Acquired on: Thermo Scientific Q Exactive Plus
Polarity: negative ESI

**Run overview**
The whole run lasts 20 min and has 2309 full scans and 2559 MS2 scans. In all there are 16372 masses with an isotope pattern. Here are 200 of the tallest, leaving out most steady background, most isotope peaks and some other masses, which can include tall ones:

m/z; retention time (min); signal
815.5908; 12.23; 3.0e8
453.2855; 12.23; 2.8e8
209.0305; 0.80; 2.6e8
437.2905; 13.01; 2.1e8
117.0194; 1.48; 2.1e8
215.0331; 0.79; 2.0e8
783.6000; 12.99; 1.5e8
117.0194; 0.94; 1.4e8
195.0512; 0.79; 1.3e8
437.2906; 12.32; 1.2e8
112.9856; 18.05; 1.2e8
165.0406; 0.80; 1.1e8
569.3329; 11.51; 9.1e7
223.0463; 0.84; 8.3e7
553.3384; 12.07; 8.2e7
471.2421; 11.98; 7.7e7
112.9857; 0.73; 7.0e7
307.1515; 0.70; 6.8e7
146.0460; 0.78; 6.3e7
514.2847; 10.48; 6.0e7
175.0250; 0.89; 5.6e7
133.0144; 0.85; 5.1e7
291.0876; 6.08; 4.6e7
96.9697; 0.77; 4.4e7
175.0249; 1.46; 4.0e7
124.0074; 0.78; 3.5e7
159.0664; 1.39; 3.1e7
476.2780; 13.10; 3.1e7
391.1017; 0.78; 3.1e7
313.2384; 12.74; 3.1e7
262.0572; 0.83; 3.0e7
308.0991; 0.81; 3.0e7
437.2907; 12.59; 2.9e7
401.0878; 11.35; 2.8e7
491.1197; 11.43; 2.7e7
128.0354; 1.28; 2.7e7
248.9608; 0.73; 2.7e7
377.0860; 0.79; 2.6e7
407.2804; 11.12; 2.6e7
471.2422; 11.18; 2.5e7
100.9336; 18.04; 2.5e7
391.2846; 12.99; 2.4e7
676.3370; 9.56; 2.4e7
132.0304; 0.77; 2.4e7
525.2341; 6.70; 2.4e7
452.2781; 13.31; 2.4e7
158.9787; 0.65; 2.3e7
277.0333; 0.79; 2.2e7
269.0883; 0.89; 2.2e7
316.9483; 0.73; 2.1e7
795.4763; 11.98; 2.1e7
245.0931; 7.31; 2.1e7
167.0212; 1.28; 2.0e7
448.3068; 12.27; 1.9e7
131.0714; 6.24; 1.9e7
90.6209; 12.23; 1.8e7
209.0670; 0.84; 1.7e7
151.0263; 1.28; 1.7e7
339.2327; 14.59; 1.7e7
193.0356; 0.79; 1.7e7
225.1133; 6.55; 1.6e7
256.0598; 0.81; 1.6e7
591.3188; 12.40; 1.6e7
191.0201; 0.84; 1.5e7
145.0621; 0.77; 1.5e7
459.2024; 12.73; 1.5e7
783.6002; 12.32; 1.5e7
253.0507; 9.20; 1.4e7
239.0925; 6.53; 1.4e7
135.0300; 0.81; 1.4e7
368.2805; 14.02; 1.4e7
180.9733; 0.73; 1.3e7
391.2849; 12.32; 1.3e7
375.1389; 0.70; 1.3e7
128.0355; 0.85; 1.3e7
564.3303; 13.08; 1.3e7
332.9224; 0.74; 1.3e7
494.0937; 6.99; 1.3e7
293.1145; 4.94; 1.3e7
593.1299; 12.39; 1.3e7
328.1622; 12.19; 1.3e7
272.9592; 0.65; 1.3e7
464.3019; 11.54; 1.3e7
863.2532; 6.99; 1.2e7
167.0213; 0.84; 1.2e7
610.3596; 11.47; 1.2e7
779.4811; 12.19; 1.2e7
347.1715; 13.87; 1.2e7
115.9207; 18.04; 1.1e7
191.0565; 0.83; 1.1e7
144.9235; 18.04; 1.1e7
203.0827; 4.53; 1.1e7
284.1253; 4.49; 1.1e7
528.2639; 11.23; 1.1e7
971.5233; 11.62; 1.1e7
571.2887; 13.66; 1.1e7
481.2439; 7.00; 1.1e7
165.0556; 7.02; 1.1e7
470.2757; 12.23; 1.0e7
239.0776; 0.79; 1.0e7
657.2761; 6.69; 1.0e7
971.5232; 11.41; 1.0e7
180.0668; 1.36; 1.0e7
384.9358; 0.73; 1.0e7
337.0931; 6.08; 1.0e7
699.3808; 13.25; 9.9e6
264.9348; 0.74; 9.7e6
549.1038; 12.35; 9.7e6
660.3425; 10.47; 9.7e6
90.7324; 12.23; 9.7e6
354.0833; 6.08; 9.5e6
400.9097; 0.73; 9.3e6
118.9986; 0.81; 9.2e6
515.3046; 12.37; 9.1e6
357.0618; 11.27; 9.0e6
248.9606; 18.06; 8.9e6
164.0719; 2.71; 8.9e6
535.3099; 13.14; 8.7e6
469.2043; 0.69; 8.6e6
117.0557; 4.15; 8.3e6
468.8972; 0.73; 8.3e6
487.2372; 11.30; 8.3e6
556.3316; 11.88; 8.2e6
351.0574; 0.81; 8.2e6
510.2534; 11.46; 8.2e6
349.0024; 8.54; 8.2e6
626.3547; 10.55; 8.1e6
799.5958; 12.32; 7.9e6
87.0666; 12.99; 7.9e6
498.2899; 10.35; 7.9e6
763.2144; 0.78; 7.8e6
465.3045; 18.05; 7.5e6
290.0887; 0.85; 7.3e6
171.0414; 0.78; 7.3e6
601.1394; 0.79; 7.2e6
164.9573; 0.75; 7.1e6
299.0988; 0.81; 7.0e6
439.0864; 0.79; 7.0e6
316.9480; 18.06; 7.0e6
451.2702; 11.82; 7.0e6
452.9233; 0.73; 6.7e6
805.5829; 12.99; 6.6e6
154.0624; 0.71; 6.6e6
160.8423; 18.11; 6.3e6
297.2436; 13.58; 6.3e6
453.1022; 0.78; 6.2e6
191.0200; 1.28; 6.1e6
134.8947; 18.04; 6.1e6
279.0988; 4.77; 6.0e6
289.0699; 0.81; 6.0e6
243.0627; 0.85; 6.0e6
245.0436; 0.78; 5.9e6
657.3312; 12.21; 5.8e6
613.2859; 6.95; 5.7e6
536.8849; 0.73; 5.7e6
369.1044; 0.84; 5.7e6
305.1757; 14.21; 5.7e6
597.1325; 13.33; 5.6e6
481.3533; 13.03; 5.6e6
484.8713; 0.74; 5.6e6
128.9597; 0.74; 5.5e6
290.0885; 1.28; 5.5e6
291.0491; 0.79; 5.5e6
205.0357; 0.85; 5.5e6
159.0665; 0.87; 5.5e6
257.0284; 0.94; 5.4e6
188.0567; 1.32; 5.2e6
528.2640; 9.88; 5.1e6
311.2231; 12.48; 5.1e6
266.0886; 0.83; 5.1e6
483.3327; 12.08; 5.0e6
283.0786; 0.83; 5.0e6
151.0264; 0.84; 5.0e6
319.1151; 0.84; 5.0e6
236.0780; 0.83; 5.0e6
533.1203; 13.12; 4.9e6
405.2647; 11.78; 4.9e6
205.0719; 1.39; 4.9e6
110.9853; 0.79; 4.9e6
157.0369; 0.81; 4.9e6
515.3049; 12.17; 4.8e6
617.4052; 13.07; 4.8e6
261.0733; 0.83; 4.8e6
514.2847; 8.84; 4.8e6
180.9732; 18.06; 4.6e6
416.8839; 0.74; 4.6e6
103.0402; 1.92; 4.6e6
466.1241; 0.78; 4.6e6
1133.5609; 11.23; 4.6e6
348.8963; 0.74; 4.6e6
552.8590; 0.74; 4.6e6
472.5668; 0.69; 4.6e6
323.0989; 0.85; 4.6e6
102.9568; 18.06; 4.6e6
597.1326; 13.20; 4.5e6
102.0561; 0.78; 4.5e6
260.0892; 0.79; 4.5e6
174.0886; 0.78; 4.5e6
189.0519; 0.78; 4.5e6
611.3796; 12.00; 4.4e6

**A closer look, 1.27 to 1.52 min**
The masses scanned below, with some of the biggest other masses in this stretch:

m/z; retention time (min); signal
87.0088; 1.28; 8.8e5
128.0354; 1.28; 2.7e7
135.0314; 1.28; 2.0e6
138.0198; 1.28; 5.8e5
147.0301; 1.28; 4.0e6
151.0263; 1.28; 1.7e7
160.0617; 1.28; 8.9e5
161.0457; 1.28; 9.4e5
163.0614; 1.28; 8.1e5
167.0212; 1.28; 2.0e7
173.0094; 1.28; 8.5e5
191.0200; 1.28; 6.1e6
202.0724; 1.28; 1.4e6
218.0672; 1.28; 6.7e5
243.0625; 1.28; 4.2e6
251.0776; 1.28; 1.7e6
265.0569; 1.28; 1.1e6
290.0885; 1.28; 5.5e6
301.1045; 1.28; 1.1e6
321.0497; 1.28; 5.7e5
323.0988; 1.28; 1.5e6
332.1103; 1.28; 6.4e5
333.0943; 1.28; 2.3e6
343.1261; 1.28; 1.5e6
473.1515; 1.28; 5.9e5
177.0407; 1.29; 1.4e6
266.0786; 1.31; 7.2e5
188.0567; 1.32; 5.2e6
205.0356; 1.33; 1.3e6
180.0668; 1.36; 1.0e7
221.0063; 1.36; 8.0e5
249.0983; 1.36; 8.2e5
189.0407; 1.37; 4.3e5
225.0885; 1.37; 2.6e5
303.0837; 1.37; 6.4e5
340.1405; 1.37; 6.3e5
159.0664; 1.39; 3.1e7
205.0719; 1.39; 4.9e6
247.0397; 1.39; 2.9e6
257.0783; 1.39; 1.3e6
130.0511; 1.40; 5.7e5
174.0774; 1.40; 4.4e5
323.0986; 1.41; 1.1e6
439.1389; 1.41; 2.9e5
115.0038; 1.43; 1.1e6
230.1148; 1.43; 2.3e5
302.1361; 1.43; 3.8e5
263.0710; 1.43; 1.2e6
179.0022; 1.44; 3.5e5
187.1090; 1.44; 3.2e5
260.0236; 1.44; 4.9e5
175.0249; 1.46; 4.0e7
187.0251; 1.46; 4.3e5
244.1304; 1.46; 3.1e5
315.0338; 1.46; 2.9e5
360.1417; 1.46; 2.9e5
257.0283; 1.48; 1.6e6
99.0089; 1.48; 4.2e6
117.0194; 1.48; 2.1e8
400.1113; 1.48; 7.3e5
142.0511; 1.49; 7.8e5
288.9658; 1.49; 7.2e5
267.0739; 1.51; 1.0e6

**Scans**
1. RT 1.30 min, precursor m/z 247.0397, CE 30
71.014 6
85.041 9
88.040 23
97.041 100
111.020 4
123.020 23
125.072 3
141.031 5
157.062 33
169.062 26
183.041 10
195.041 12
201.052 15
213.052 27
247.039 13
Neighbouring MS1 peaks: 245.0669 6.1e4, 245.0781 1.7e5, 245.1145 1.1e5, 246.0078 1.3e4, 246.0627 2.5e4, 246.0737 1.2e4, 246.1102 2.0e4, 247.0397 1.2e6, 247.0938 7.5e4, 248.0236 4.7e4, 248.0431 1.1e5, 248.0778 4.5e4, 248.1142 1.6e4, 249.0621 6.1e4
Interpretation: C8H11N2O5S-; most likely C8H12N2O5S as [M-H]-. No structure assigned. (p = 0.99).
Ranked candidates for C8H12N2O5S [M-H]-:
- 2-(1,3-thiazolidine-4-carbonylamino)butanedioic acid, O=C(O)CC(NC(=O)C1CSCN1)C(=O)O: 0.40
- O=C(O)CCNC(=O)C1CSC(C(=O)O)N1 (in silico): 0.07
- none of these: 0.53

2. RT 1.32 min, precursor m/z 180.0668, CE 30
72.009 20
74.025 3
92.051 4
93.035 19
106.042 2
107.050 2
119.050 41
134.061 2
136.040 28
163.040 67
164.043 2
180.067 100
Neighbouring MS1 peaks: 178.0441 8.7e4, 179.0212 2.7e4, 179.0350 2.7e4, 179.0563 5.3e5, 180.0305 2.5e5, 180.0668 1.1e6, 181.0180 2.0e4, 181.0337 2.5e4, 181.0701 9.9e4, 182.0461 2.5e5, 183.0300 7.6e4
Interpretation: Putatively Tyrosine (C9H11NO3, [M-H]-): C(c1ccc(O)cc1)C(N)C(=O)O Regioisomers cannot be ruled out by MS2.

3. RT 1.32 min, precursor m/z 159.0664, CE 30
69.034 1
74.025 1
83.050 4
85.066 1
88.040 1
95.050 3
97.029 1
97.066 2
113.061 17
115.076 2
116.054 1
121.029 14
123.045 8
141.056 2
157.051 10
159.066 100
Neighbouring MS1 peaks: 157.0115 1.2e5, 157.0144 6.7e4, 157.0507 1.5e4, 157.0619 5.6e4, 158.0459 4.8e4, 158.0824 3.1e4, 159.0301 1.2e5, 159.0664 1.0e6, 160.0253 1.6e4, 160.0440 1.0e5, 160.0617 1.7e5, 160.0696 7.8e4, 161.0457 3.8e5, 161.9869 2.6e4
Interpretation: The ion is C7H11O4-. (p = 1.00)

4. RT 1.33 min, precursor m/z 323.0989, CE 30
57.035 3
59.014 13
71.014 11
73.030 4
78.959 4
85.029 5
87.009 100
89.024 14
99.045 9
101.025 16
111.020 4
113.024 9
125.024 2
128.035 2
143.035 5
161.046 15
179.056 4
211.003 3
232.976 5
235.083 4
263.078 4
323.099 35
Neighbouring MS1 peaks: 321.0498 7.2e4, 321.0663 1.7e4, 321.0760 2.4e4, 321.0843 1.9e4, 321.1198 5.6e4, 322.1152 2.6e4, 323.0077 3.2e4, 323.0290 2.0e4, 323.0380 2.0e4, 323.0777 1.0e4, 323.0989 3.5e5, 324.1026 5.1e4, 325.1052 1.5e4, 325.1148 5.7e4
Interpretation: C12H19O10-; most likely C12H20O10 as [M-H]-. No structure assigned. (p = 0.96)

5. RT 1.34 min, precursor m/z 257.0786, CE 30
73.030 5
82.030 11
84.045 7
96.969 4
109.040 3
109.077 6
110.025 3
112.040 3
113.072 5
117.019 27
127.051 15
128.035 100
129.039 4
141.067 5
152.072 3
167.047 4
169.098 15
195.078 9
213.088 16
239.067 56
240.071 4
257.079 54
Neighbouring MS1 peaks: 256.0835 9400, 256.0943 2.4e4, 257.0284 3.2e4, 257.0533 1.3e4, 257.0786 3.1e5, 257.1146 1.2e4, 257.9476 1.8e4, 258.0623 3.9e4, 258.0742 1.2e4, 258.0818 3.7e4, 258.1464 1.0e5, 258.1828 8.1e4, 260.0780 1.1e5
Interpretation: The ion is C10H13N2O6-. (p = 1.00)

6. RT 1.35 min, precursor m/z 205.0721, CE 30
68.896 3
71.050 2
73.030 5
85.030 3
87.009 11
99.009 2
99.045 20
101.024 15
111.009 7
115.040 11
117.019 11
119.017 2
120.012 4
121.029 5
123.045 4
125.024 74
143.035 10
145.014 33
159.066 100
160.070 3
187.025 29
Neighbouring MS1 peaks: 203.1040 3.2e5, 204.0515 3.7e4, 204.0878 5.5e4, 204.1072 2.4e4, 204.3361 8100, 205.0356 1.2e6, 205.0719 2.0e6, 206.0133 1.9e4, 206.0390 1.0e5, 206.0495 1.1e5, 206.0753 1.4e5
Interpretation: The ion is C8H13O6-. (p = 1.00)

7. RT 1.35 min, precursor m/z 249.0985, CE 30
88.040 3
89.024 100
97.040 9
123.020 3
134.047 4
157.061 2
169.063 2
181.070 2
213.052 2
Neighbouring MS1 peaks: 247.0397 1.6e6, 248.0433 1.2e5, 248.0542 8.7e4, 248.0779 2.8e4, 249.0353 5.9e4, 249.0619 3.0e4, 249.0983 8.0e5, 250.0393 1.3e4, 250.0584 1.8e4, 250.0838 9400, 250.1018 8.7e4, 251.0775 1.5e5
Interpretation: Tentative composition C10H17O7-. A better scan would help confirm this. (p = 0.90)

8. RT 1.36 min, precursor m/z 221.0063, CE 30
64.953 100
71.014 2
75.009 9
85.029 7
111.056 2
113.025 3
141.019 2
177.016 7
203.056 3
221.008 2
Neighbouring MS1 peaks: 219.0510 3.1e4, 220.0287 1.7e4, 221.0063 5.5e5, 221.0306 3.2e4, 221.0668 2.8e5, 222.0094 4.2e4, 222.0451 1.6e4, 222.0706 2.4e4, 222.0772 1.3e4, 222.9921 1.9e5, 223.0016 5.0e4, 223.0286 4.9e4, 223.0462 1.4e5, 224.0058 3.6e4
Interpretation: Likely inorganic or metal-containing ion. (p = 0.80)

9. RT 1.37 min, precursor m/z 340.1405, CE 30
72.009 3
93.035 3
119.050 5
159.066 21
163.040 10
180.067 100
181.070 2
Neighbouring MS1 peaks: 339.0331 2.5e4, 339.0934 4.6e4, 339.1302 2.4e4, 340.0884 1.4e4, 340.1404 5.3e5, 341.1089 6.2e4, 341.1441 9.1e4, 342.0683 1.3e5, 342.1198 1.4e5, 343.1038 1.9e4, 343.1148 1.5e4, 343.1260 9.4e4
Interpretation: The ion is C16H22NO7-. (p = 0.99)

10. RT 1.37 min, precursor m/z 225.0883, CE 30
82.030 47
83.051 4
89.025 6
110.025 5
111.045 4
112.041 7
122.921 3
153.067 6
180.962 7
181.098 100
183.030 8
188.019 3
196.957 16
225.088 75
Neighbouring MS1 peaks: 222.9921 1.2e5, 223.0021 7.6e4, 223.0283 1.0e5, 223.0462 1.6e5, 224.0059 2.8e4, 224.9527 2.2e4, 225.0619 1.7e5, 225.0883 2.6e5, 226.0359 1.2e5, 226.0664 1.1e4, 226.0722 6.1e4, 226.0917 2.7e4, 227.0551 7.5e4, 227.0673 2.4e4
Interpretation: Mass differences fit CO2 to 181.098. [M-H]- of C10H14N2O4; a weak lead is PyroGlu-Pro, O=C1CCC(C(=O)N2CCCC2C(=O)O)N1 or something close to it. (p = 0.53)

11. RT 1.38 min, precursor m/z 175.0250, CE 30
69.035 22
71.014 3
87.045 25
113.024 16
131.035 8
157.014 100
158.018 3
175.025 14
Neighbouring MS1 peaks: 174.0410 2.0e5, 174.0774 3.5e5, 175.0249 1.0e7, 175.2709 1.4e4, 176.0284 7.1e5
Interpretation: Tricarballylic acid, C6H8O6, [M-H]-, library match (level 2). SMILES OC(=O)C(CC(=O)O)CC(=O)O Stereochemistry is not determined.

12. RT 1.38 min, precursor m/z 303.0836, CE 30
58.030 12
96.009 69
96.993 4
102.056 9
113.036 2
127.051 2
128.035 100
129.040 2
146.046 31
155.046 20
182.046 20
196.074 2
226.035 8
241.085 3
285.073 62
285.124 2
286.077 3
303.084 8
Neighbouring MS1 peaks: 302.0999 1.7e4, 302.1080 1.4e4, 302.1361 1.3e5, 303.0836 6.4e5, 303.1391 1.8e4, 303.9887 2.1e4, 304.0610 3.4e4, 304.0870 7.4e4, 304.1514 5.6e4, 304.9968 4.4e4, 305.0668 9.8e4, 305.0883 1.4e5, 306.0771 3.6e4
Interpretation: C11H16N2O8, seen as [M-H]-. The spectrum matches spaglumic acid, CC(=O)NC(CC(=O)O)C(=O)NC(CCC(=O)O)C(=O)O (MSI level 2). Stereochemistry is not determined.

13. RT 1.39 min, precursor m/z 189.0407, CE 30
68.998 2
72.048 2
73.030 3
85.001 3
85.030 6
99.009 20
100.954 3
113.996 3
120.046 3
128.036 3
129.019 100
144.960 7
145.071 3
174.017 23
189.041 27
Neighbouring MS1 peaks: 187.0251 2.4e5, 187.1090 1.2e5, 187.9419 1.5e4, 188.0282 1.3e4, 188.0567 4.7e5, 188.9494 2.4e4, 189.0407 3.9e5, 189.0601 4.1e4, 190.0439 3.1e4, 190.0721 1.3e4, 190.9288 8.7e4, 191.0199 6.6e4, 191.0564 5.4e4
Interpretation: The ion is C7H9O6-. (p = 1.00)

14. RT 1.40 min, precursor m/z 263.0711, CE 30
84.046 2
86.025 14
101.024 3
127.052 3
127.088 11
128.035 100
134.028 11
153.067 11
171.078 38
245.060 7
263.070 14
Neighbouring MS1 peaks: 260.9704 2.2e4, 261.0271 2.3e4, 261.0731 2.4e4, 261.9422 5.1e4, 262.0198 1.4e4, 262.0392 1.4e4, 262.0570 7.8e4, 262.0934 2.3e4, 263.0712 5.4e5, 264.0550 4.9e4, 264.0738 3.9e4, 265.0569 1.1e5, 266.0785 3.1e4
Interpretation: Mass differences fit C5H7NO3 to 134.028. Likely Glutamyl-S-methylcysteine, CSCC(NC(=O)CCC(N)C(=O)O)C(=O)O (C9H16N2O5S, [M-H]-). (p = 0.73).
Ranked candidates for C9H16N2O5S [M-H]-:
- Glutamyl-S-methylcysteine, CSCC(NC(=O)CCC(N)C(=O)O)C(=O)O: 0.73
- none of these: 0.27

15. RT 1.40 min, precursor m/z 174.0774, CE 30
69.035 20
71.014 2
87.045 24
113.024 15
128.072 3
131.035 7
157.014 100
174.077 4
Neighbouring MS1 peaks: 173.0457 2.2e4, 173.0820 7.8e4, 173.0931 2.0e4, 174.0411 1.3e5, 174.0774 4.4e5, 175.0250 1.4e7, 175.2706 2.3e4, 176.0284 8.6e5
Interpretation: C7H12NO4-; most likely C7H13NO4 as [M-H]-. No structure assigned. Much of the strong signal is not assigned to this ion.

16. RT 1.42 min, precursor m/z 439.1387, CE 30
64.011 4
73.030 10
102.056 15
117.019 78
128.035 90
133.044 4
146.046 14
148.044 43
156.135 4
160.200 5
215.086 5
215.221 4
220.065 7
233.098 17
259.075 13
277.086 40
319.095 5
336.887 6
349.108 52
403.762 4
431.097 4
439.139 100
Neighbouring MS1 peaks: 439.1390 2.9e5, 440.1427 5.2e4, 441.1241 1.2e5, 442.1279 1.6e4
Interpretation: Mass differences fit C6H10O5 to 277.086, C6H12O6 to 259.075. Formula: undetermined. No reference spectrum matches.

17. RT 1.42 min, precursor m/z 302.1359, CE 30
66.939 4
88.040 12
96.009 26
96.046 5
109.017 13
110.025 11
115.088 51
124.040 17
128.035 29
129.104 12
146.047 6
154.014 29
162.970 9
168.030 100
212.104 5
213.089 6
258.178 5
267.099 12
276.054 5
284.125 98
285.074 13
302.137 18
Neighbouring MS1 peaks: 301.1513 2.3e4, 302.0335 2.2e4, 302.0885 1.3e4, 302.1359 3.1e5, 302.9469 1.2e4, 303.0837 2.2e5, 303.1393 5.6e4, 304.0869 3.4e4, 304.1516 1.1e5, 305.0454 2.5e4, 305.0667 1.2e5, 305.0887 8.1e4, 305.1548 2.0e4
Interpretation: Mass differences fit H2O to 284.125, H2O + NH3 to 267.099. [M-H]- of C12H21N3O6; a weak lead is Val-Asp-Ala, CC(NC(=O)C(CC(=O)O)NC(=O)C(N)C(C)C)C(=O)O or something close to it. (p = 0.50).
Ranked candidates for C12H21N3O6 [M-H]-:
- Val-Asp-Ala, CC(NC(=O)C(CC(=O)O)NC(=O)C(N)C(C)C)C(=O)O: 0.18
- none of these: 0.82

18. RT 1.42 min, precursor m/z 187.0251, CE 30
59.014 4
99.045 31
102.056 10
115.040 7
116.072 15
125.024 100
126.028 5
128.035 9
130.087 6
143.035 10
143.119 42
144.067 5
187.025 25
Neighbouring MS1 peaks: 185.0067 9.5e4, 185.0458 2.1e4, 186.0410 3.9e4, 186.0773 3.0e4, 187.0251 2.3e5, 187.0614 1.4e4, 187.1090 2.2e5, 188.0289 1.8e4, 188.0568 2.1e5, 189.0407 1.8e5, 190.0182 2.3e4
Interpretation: C7H7O6-; most likely C7H8O6 as [M-H]-. No structure assigned. (p = 0.95)

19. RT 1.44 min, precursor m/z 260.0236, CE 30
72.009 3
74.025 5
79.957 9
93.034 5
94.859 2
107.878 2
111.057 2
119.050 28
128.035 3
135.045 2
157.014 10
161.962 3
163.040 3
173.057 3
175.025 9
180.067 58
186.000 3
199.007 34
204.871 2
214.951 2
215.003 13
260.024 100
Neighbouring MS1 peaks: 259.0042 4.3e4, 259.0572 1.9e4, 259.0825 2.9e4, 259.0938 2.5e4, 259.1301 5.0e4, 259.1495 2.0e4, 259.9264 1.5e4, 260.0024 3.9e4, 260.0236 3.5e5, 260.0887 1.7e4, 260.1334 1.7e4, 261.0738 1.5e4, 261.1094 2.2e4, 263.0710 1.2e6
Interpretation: Mass differences fit CH3NO to 215.003, SO3 to 180.067. Likely tyrosine O-sulfate, NC(Cc1ccc(OS(=O)(=O)O)cc1)C(=O)O (C9H11NO6S, [M-H]-). (p = 0.75).
Ranked candidates for C9H11NO6S [M-H]-:
- tyrosine O-sulfate, NC(Cc1ccc(OS(=O)(=O)O)cc1)C(=O)O: 0.75
- none of these: 0.25

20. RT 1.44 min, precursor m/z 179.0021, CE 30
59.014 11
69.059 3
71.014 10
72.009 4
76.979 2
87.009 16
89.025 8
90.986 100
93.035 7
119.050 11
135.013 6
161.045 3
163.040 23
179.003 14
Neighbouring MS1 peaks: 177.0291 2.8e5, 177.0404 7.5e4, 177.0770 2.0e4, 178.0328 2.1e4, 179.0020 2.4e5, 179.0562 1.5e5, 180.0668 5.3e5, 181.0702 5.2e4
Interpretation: C5H7O5S-; most likely C5H8O5S as [M-H]-. No structure assigned. (p = 0.99).
Ranked candidates for C5H8O5S [M-H]-:
- 3-(carboxymethylsulfanyl)-2-hydroxypropanoic acid, O=C(O)CSCC(O)C(=O)O: 0.44
- O=C(O)CSC(CO)C(=O)O (in silico): 0.04
- S-(2-hydroxyacetyl) 2,3-dihydroxypropanethioate, O=C(CO)SC(=O)C(O)CO: 0.03
- none of these: 0.49

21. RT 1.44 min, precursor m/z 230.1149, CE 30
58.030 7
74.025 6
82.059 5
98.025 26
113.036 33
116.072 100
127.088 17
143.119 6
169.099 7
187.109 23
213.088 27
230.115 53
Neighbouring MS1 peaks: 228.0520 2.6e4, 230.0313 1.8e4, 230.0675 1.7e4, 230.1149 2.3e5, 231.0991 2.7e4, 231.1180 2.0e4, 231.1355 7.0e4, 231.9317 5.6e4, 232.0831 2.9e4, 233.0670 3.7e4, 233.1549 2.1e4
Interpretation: The ion is C9H16N3O4-. (p = 1.00)

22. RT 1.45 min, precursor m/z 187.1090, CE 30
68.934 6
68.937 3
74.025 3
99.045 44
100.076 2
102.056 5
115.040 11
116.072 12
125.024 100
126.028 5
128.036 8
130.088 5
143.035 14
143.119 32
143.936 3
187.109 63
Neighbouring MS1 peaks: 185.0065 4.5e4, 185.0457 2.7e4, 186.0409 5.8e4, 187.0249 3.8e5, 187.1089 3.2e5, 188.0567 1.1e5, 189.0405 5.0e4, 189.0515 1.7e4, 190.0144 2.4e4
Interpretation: Mass differences fit CO2 to 143.119. The ion is C8H15N2O3-. May be an in-source fragment. The spectrum may be mixed.

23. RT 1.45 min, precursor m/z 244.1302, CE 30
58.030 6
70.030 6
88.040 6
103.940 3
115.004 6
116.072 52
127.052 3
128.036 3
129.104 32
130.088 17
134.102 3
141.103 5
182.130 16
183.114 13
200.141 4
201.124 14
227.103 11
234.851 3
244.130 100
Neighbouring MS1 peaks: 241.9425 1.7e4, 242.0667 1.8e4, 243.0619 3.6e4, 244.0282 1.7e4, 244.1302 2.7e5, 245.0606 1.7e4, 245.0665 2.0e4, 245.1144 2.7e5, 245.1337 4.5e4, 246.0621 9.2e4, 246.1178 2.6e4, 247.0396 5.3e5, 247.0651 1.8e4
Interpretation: The ion is C10H18N3O4-. (p = 1.00)

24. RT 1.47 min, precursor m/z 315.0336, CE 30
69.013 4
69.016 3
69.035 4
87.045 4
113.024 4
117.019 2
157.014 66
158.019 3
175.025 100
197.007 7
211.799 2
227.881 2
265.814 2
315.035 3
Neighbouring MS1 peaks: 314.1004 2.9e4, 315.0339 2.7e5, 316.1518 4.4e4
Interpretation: Possibly a dimer of the ion at 157.014. Formula: undetermined. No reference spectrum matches.

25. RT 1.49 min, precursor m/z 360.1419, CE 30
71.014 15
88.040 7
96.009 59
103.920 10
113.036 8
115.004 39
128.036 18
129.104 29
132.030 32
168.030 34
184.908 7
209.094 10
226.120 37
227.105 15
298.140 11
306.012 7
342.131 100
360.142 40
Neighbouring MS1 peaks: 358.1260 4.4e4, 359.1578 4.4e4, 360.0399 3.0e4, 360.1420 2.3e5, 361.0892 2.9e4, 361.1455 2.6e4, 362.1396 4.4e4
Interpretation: C14H22N3O8-; most likely C14H23N3O8 as [M-H]-. No structure assigned. (p = 0.98).
Ranked candidates for C14H23N3O8 [M-H]-:
- Leu-Asp-Asp, CC(C)CC(N)C(=O)NC(CC(=O)O)C(=O)NC(CC(=O)O)C(=O)O: 0.08
- Ile-Asp-Asp, CCC(C)C(N)C(=O)NC(CC(=O)O)C(=O)NC(CC(=O)O)C(=O)O: 0.04
- none of these: 0.88

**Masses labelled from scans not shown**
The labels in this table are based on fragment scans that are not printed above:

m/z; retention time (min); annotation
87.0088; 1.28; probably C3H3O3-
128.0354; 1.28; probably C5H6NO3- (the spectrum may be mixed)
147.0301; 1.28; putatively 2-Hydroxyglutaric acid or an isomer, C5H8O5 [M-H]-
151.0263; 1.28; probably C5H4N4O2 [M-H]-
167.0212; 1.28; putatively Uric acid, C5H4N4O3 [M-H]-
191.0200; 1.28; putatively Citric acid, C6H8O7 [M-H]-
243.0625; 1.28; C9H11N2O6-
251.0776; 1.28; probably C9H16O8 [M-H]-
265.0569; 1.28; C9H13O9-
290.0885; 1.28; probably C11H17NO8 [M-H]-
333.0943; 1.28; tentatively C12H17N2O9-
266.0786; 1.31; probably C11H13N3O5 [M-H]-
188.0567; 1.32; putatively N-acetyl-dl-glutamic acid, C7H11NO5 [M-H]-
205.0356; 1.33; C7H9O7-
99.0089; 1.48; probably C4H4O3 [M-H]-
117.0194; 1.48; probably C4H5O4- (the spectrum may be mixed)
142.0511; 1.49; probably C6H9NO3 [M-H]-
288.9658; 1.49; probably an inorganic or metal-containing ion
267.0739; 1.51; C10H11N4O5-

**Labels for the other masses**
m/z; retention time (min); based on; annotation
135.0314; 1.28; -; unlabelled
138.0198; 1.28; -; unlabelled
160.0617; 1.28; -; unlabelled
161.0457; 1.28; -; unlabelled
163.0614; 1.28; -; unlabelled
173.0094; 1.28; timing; probably [M-H-H2O]- of the molecule that gives 191.0200 (putatively Citric acid)
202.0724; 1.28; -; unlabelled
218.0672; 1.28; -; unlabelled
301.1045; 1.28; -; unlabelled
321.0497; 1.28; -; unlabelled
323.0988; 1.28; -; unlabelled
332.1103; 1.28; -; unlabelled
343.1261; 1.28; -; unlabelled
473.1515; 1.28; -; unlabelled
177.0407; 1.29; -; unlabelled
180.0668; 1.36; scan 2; putatively Tyrosine, C9H11NO3 [M-H]-
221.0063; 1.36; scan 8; probably an inorganic or metal-containing ion
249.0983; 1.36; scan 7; tentatively C10H17O7-
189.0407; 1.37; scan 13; C7H9O6-
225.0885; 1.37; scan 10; tentatively PyroGlu-Pro or an isomer, C10H14N2O4 [M-H]-
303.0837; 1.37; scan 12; putatively spaglumic acid, C11H16N2O8 [M-H]-
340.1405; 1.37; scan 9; C16H22NO7-
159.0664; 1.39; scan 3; C7H11O4-
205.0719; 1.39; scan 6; C8H13O6-
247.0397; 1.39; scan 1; probably C8H12N2O5S [M-H]-
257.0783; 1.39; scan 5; C10H13N2O6-
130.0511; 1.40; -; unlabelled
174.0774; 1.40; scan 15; probably C7H13NO4 [M-H]- (the spectrum may be mixed)
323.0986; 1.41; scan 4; probably C12H20O10 [M-H]-
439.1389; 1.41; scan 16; unlabelled
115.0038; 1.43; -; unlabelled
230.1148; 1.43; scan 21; C9H16N3O4-
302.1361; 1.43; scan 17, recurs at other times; tentatively Val-Asp-Ala or an isomer, C12H21N3O6 [M-H]- (perhaps background, or a peak's tail)
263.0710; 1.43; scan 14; likely Glutamyl-S-methylcysteine, C9H16N2O5S [M-H]-
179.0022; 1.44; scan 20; probably C5H8O5S [M-H]-
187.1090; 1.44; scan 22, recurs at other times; probably C8H15N2O3- (the spectrum may be mixed) (perhaps background, or a peak's tail)
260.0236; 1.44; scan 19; likely tyrosine O-sulfate, C9H11NO6S [M-H]-
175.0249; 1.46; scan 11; putatively Tricarballylic acid, C6H8O6 [M-H]-
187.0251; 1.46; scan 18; probably C7H8O6 [M-H]-
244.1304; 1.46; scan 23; C10H18N3O4-
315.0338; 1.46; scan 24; unlabelled
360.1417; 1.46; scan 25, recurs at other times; probably C14H23N3O8 [M-H]- (perhaps background, or a peak's tail)
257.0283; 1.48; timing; probably [M-H+CH3COONa]- of the molecule that gives 175.0249 (putatively Tricarballylic acid)
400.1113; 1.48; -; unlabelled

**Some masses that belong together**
- At 1.28 min, 2 masses probably come from one molecule, putatively Citric acid (C6H8O7): 191.0200 [M-H]- and 173.0094 [M-H-H2O]-.
- At 1.46 min, 2 masses probably come from one molecule, putatively Tricarballylic acid (C6H8O6): 175.0249 [M-H]- and 257.0283 [M-H+CH3COONa]-.